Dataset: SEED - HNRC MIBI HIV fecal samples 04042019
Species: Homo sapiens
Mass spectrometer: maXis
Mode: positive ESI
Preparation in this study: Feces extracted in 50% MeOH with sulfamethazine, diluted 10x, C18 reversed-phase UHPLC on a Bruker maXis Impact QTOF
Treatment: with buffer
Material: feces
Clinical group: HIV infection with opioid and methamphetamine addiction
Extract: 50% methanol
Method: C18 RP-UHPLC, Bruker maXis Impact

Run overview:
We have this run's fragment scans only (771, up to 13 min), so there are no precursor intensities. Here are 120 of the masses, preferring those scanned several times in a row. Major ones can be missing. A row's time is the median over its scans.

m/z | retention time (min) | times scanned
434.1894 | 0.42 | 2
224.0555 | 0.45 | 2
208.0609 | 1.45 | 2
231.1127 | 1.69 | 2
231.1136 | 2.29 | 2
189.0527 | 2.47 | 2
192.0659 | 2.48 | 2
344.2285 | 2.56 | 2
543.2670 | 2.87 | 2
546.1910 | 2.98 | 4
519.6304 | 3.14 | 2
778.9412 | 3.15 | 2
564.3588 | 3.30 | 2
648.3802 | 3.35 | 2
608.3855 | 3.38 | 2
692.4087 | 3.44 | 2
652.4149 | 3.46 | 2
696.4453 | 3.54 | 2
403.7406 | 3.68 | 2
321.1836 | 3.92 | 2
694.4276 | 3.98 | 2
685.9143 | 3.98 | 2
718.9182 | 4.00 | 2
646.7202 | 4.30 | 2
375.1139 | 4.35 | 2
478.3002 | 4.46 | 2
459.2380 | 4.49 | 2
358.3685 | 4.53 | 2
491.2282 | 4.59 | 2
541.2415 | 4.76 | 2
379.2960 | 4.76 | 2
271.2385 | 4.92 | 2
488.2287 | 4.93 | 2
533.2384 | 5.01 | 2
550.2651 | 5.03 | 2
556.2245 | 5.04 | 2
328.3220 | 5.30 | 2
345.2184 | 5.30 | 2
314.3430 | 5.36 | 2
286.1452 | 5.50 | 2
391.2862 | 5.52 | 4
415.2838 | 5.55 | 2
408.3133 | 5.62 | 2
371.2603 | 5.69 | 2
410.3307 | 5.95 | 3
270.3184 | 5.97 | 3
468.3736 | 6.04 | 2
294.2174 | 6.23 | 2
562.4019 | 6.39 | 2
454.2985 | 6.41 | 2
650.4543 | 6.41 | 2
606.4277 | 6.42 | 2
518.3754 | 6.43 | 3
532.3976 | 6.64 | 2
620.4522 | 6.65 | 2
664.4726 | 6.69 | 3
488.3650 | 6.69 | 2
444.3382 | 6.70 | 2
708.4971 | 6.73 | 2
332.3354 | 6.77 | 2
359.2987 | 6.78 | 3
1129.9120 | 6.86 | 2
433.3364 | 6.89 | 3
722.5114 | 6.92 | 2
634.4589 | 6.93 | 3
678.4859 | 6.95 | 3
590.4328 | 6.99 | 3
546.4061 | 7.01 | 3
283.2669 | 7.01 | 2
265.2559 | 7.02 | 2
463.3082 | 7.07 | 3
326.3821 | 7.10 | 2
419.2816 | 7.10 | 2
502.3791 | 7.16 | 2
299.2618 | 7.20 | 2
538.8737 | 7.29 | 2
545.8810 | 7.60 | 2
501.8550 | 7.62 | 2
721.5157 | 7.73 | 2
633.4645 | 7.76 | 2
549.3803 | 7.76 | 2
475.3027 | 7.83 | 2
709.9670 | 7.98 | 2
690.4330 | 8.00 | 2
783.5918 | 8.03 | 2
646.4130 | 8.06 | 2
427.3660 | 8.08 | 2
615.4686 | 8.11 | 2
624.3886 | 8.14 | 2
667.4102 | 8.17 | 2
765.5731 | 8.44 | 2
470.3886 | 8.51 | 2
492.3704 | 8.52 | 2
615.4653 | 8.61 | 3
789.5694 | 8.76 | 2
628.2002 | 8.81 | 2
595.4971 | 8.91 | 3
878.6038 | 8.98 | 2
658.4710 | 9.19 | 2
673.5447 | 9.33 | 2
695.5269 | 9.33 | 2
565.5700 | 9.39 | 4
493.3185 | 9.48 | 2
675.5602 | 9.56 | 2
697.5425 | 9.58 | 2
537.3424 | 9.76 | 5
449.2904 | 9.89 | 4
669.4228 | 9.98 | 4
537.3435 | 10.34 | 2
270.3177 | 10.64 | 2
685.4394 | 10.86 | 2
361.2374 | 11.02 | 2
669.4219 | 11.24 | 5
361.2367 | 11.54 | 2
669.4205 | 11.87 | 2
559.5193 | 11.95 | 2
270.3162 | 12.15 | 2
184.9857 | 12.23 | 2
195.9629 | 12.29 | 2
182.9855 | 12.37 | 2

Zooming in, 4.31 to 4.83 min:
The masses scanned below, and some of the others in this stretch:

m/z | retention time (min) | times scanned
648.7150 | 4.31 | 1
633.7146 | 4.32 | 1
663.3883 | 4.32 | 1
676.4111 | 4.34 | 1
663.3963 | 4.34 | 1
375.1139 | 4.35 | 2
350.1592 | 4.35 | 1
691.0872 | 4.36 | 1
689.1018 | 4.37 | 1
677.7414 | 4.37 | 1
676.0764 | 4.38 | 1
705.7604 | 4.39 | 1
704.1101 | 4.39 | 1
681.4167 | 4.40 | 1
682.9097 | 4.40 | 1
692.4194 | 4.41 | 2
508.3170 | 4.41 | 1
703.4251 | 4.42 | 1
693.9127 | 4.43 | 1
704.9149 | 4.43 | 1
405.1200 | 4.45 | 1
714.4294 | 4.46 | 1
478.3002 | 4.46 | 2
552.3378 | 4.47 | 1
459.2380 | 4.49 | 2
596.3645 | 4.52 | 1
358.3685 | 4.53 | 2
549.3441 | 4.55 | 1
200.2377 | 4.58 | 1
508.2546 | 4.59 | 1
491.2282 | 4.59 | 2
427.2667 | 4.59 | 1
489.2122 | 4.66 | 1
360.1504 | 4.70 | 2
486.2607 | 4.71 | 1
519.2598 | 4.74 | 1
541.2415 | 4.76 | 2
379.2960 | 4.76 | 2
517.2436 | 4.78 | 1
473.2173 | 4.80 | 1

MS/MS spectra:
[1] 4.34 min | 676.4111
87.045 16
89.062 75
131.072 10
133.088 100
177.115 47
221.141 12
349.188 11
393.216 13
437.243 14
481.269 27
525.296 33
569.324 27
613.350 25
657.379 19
Low-mass fragments fit 87.045 C4H7O2+. No formula scored well. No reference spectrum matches.

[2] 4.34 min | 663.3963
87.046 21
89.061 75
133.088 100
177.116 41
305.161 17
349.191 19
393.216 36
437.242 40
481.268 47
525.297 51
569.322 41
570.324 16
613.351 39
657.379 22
Best ion formula, uncertain: C33H59O13+.
Peak assignments: 89.061 C4H9O2+; 305.161 C14H25O7+; 393.216 C18H33O9+; 437.242 C20H37O10+; 481.268 C22H41O11+; 525.297 C24H45O12+; 569.322 C26H49O13+ loss of C7H10

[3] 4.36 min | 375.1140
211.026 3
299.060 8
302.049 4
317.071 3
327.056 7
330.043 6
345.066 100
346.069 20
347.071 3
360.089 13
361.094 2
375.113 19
Candidate ion formulas, none certain: C17H19N4O4S+ 0.16. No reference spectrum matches.

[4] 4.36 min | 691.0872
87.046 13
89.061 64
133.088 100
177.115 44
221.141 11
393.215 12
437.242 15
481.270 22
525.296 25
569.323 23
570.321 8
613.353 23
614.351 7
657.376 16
Low-mass fragments fit 89.061 C4H9O2+. No formula scored well. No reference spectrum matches.

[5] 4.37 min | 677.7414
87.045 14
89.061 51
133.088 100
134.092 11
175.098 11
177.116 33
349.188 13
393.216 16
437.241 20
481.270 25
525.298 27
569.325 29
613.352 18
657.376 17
Low-mass fragments fit 89.061 C4H9O2+, 87.045 C4H7O2+. No formula scored well. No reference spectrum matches.

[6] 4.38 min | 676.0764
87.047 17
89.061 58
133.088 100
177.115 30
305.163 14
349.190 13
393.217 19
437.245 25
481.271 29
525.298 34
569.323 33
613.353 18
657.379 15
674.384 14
Low-mass fragments fit 89.061 C4H9O2+. No formula scored well. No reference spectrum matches.

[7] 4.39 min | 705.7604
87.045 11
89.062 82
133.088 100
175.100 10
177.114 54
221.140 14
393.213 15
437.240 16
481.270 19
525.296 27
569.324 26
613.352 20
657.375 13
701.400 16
Low-mass fragments fit 87.045 C4H7O2+. No formula scored well. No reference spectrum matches.

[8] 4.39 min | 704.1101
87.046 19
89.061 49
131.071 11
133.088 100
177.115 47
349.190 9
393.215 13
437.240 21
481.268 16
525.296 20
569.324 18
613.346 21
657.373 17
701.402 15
Low-mass fragments fit 89.061 C4H9O2+, 87.046 C4H7O2+. No formula scored well. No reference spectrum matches.

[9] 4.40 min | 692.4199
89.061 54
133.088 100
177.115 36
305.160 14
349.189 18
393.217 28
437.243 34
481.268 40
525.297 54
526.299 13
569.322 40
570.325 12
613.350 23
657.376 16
Low-mass fragments fit 89.061 C4H9O2+. No formula scored well. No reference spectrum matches.

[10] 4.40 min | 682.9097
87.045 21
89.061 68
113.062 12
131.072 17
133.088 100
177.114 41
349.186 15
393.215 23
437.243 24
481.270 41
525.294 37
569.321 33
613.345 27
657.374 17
Low-mass fragments fit 87.045 C4H7O2+. No formula scored well. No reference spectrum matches.

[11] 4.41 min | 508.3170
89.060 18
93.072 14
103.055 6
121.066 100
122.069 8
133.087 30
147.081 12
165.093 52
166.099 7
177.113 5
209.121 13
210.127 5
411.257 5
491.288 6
Likely OCCOCCOCCOCCOCCOCCOCCOCCOCCOc1ccccc1 (C24H42O10, [M+NH4]+).
Peak assignments: 89.060 C4H9O2+ (piece *CCOCCO); 103.055 C8H7+; 121.066 C8H9O+ (piece *CCOc1ccccc1); 147.081 C10H11O+; 165.093 C10H13O2+ (piece *CCOCCOc1ccccc1); 177.113 C8H17O4+ (piece *CCOCCOCCOCCO); 411.257 C19H39O9+ loss of C5H7NO; 491.288 C24H43O10+ loss of NH3
Ranked candidates for C24H42O10 [M+NH4]+: OCCOCCOCCOCCOCCOCCOCCOCCOCCOc1ccccc1: 0.74; something else: 0.26

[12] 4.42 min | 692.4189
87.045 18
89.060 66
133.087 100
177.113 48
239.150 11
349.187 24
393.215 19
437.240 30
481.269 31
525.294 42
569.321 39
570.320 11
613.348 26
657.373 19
Low-mass fragments fit 89.060 C4H9O2+, 87.045 C4H7O2+. No formula scored well. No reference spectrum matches.

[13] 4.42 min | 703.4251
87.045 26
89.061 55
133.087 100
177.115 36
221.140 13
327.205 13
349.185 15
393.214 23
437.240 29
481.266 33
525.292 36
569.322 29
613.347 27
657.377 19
Low-mass fragments fit 89.061 C4H9O2+, 87.045 C4H7O2+. No formula scored well. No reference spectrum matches.

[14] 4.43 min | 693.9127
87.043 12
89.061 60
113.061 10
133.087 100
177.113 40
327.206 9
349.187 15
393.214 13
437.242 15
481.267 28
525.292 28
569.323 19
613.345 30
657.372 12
Low-mass fragments fit 113.061 C6H9O2+, 89.061 C4H9O2+, 87.043 C4H7O2+. No formula scored well. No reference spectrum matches.

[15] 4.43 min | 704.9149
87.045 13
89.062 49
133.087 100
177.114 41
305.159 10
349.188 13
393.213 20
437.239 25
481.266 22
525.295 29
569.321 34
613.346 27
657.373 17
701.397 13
Low-mass fragments fit 87.045 C4H7O2+. No formula scored well. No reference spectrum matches.

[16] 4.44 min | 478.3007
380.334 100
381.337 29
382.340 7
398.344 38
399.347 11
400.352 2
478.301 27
Best ion formula, uncertain: C27H44NO4S+.
Peak assignments: 380.334 C27H42N+ loss of H2O4S; 398.344 C27H44NO+ loss of SO3; 478.301 C27H44NO4S+ (precursor)

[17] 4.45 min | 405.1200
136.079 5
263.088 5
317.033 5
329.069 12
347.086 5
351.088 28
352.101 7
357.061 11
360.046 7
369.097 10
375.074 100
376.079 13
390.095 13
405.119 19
C20H21O9+; most likely C20H20O9 as [M+H]+. No structure assigned.
Peak assignments: 329.069 C17H13O7+ loss of C3H8O2; 351.088 C20H15O6+ loss of 3 H2O; 357.061 C18H13O8+; 369.097 C20H17O7+ loss of 2 H2O; 375.074 C18H15O9+ loss of C2H6; 405.119 C20H21O9+ (precursor)

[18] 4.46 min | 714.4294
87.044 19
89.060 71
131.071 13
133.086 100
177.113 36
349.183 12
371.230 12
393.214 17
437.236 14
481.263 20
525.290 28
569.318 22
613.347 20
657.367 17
Best ion formula, uncertain: C33H64NO15+.
Peak assignments: 87.044 C4H7O2+; 89.060 C4H9O2+; 131.071 C6H11O3+; 177.113 C8H17O4+; 371.230 C16H35O9+; 393.214 C18H33O9+; 437.236 C20H37O10+; 481.263 C22H41O11+; 525.290 C24H45O12+; 569.318 C26H49O13+; 613.347 C28H53O14+; 657.367 C30H57O15+ loss of C3H7N

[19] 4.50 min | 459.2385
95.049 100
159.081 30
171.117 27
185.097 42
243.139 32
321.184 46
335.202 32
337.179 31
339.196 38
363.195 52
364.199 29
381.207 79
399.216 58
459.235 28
Best ion formula, uncertain: C26H35O7+.
Peak assignments: 95.049 C6H7O+; 159.081 C11H11O+; 171.117 C13H15+; 185.097 C13H13O+; 243.139 C16H19O2+; 321.184 C22H25O2+; 335.202 C23H27O2+; 337.179 C22H25O3+; 339.196 C22H27O3+; 363.195 C24H27O3+; 381.207 C24H29O4+ loss of C2H6O3; 399.216 C24H31O5+ loss of C2H4O2; 459.235 C26H35O7+ (precursor)

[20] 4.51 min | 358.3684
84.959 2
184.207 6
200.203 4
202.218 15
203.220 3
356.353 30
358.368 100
C22H48NO2+; most likely C22H48NO2 as [M]+. No structure assigned.

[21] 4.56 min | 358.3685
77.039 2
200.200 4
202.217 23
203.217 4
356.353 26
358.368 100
Composition C22H48NO2+; not identified further.

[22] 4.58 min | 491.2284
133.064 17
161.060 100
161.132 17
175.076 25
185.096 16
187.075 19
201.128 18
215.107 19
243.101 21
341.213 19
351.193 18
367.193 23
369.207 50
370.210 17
C26H35O9+; most likely C26H34O9 as [M+H]+. No structure assigned.
Peak assignments: 133.064 C9H9O+; 161.060 C10H9O2+; 161.132 C12H17+; 175.076 C11H11O2+; 185.096 C13H13O+; 187.075 C12H11O2+; 201.128 C14H17O+; 215.107 C14H15O2+; 243.101 C15H15O3+; 341.213 C22H29O3+; 367.193 C23H27O4+; 369.207 C23H29O4+
Ranked candidates for C26H34O9 [M+H]+: Deacetylnomilinic acid, CC(C)(O)C1CC(=O)C2(C)C(CCC3(C)C(c4ccoc4)OC(=O)C4OC432)C1(C)C(O)CC(=O)O: 0.18; Terreusterpene D, C=C1CC2C3(C)CCC(=O)C(C)(C)C3C(=O)C3(O)OC(=O)C(C1(C)C(=O)C(C)(O)C(=O)OC)C23C: 0.12; COC(=O)C(O)C1C(C)(C)OC(=O)CC2OC34CC(=O)OC(c5ccoc5)C3(C)CCC(C4)C21C: 0.03; something else: 0.67

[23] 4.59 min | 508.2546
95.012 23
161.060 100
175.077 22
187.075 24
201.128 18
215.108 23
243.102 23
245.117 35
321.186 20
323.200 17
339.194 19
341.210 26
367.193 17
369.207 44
Comes out with scan 22, and together they fit one molecule, C26H34O9, as [M+H]+ there and [M+NH4]+ here. So this ion is probably C26H38NO9+.
Peak assignments: 95.012 C5H3O2+; 161.060 C10H9O2+; 175.077 C11H11O2+; 187.075 C12H11O2+; 201.128 C14H17O+; 215.108 C14H15O2+; 243.102 C15H15O3+; 245.117 C15H17O3+; 323.200 C22H27O2+; 339.194 C22H27O3+; 341.210 C22H29O3+; 367.193 C23H27O4+; 369.207 C23H29O4+

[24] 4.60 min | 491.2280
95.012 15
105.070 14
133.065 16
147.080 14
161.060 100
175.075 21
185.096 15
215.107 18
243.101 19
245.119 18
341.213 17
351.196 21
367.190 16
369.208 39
C26H35O9+; most likely C26H34O9 as [M+H]+. No structure assigned.
Peak assignments: 95.012 C5H3O2+; 105.070 C8H9+; 133.065 C9H9O+; 147.080 C10H11O+; 161.060 C10H9O2+; 175.075 C11H11O2+; 185.096 C13H13O+; 215.107 C14H15O2+; 243.101 C15H15O3+; 245.119 C15H17O3+; 341.213 C22H29O3+; 351.196 C23H27O3+; 367.190 C23H27O4+; 369.208 C23H29O4+
Ranked candidates for C26H34O9 [M+H]+: Deacetylnomilinic acid, CC(C)(O)C1CC(=O)C2(C)C(CCC3(C)C(c4ccoc4)OC(=O)C4OC432)C1(C)C(O)CC(=O)O: 0.28; something else: 0.72

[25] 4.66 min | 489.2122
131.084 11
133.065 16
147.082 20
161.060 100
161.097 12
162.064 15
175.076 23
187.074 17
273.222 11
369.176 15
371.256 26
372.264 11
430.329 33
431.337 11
Best ion formula, uncertain: C26H33O9+.
Peak assignments: 133.065 C9H9O+; 147.082 C10H11O+; 161.060 C10H9O2+; 161.097 C11H13O+; 175.076 C11H11O2+; 273.222 C19H29O+
Ranked candidates for C26H32O9 [M+H]+: isolimonoic acid, CC1(C)OCC2(C(O)CC(=O)O)C1CC(=O)C1(C)C2CCC2(C)C(c3ccoc3)OC(=O)C3OC321: 0.16; Ichangin, CC(C)(O)C1CC(=O)C2(C)C(CCC3(C)C(c4ccoc4)OC(=O)C4OC432)C12COC(=O)CC2O: 0.03; something else: 0.81

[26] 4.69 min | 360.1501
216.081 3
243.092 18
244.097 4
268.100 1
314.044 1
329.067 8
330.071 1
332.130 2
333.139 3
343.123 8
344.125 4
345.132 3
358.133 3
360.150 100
C25H18N3+; most likely C25H17N3 as [M+H]+. No structure assigned.
Peak assignments: 216.081 C16H10N+; 243.092 C17H11N2+; 333.139 C24H17N2+ loss of HCN; 343.123 C25H15N2+ loss of NH3; 360.150 C25H18N3+ (precursor)
Ranked candidates for C25H17N3 [M+H]+: Turbomycin A, C1=Nc2ccccc2C1=C(c1c[nH]c2ccccc12)c1c[nH]c2ccccc12: 0.25; 2,3-bis(1H-indol-3-yl)quinoline, c1ccc2nc(-c3c[nH]c4ccccc34)c(-c3c[nH]c4ccccc34)cc2c1: 0.05; 2-[bis(1H-indol-2-yl)methylidene]indole, C1=c2ccccc2=NC1=C(c1cc2ccccc2[nH]1)c1cc2ccccc2[nH]1: 0.04; something else: 0.66

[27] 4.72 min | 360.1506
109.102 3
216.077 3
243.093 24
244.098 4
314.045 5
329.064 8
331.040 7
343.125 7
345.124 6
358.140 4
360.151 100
Best ion formula, uncertain: C25H18N3+.

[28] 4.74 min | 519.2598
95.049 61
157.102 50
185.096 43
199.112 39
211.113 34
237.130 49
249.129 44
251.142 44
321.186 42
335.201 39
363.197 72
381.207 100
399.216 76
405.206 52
C28H39O9+; most likely C28H38O9 as [M+H]+. No structure assigned.
Peak assignments: 95.049 C6H7O+; 157.102 C12H13+; 185.096 C13H13O+; 199.112 C14H15O+; 211.113 C15H15O+; 237.130 C17H17O+; 249.129 C18H17O+; 251.142 C18H19O+; 321.186 C22H25O2+; 335.201 C23H27O2+; 381.207 C24H29O4+; 399.216 C24H31O5+; 405.206 C26H29O4+
Ranked candidates for C28H38O9 [M+H]+: CC(=O)OC1CC(=O)OC(C)(C)C2CC(O)C3(C)C4C(=O)CC(c5ccoc5)C4(C)C(O)C(O)C3C12C: 0.09; CC(=O)OC1CC2C(C)(C)OC(=O)CC(O)C2(C)C2C(O)C(O)C3(C)C(c4ccoc4)CC(=O)C3C12C (in silico): 0.09; something else: 0.82

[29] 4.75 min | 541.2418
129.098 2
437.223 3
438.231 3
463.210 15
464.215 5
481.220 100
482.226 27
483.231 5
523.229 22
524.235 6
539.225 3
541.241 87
Appears at about the same time as scan 28, and together they fit one molecule, C28H38O9, as [M+H]+ there and [M+Na]+ here. The ion is then C28H38NaO9+.
Peak assignments: 481.220 C26H34NaO7+ loss of C2H4O2; 523.229 C28H36NaO8+ loss of H2O; 541.241 C28H38NaO9+ (precursor)

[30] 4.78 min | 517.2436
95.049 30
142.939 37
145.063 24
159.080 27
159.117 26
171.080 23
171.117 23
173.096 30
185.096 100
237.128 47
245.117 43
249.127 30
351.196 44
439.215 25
C28H37O9+; most likely C28H36O9 as [M+H]+. No structure assigned.
Peak assignments: 95.049 C6H7O+; 159.080 C11H11O+; 159.117 C12H15+; 171.080 C12H11O+; 171.117 C13H15+; 173.096 C12H13O+; 185.096 C13H13O+; 237.128 C17H17O+; 245.117 C15H17O3+; 249.127 C18H17O+; 351.196 C23H27O3+; 439.215 C26H31O6+ loss of C2H6O3

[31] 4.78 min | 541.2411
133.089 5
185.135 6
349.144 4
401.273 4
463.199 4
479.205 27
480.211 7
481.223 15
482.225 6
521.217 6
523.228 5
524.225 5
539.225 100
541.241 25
Appears at about the same time as scan 28, and together they fit one molecule, C28H38O9, as [M+H]+ there and [M+Na]+ here. The ion is then C28H38NaO9+.

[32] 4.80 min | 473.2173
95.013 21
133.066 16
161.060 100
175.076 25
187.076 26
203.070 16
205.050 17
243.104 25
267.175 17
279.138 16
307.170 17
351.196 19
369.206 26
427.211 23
C26H33O8+; most likely C26H32O8 as [M+H]+. No structure assigned.
Peak assignments: 95.013 C5H3O2+; 133.066 C9H9O+; 161.060 C10H9O2+; 175.076 C11H11O2+; 187.076 C12H11O2+; 203.070 C12H11O3+; 205.050 C11H9O4+; 243.104 C15H15O3+; 267.175 C19H23O+; 279.138 C19H19O2+; 307.170 C21H23O2+; 351.196 C23H27O3+; 369.206 C23H29O4+; 427.211 C25H31O6+ loss of CH2O2
Ranked candidates for C26H32O8 [M+H]+: CC1(C)OC2CC(=O)OCC23C1CC(O)C1(C)C3CCC2(C)C(c3ccoc3)OC(=O)C3OC321: 0.40; something else: 0.60

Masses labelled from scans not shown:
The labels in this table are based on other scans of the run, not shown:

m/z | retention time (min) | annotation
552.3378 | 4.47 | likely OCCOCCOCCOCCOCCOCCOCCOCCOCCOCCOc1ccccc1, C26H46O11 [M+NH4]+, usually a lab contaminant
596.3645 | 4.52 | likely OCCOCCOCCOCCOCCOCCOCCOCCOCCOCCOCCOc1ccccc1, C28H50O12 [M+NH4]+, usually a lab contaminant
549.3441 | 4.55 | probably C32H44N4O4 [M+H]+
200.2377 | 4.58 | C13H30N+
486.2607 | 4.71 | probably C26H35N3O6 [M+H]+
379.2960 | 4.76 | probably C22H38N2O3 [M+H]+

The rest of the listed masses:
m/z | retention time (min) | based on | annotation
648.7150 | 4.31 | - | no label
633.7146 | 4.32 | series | likely a PEG-type polymer or detergent, one of a series 44.026 Da apart in neutral mass
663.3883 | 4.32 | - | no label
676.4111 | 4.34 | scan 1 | no label
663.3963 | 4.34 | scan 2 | tentatively C33H59O13+
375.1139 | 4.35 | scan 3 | no label
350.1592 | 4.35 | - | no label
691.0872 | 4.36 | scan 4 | no label
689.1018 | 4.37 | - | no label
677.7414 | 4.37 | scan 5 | no label
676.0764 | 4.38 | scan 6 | no label
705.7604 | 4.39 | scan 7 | no label
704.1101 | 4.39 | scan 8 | no label
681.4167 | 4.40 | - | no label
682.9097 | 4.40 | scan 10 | no label
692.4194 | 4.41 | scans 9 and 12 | no label
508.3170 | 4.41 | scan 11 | likely OCCOCCOCCOCCOCCOCCOCCOCCOCCOc1ccccc1, C24H42O10 [M+NH4]+, usually a lab contaminant
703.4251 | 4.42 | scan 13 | no label
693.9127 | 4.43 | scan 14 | no label
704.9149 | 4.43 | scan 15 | no label
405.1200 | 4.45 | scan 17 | probably C20H20O9 [M+H]+
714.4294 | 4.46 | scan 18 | tentatively C33H64NO15+
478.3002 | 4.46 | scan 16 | tentatively C27H44NO4S+
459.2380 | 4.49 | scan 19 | tentatively C26H35O7+
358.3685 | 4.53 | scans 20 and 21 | probably C22H48NO2 [M]+
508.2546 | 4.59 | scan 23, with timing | probably [M+NH4]+ of the molecule that gives 491.2282 (C26H34O9)
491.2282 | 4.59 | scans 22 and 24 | probably C26H34O9 [M+H]+
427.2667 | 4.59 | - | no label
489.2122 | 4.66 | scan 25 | tentatively C26H33O9+
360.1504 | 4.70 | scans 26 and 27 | probably C25H17N3 [M+H]+
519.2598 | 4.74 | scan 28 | probably C28H38O9 [M+H]+
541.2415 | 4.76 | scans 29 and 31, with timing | probably [M+Na]+ of the molecule that gives 519.2598 (C28H38O9)
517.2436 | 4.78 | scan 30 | probably C28H36O9 [M+H]+
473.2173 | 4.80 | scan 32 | probably C26H32O8 [M+H]+

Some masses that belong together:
- At 4.59 min, 2 masses probably come from one molecule, C26H34O9: 491.2282 [M+H]+ and 508.2546 [M+NH4]+.
- At 4.74 min, 2 masses probably come from one molecule, C28H38O9: 519.2598 [M+H]+ and 541.2415 [M+Na]+.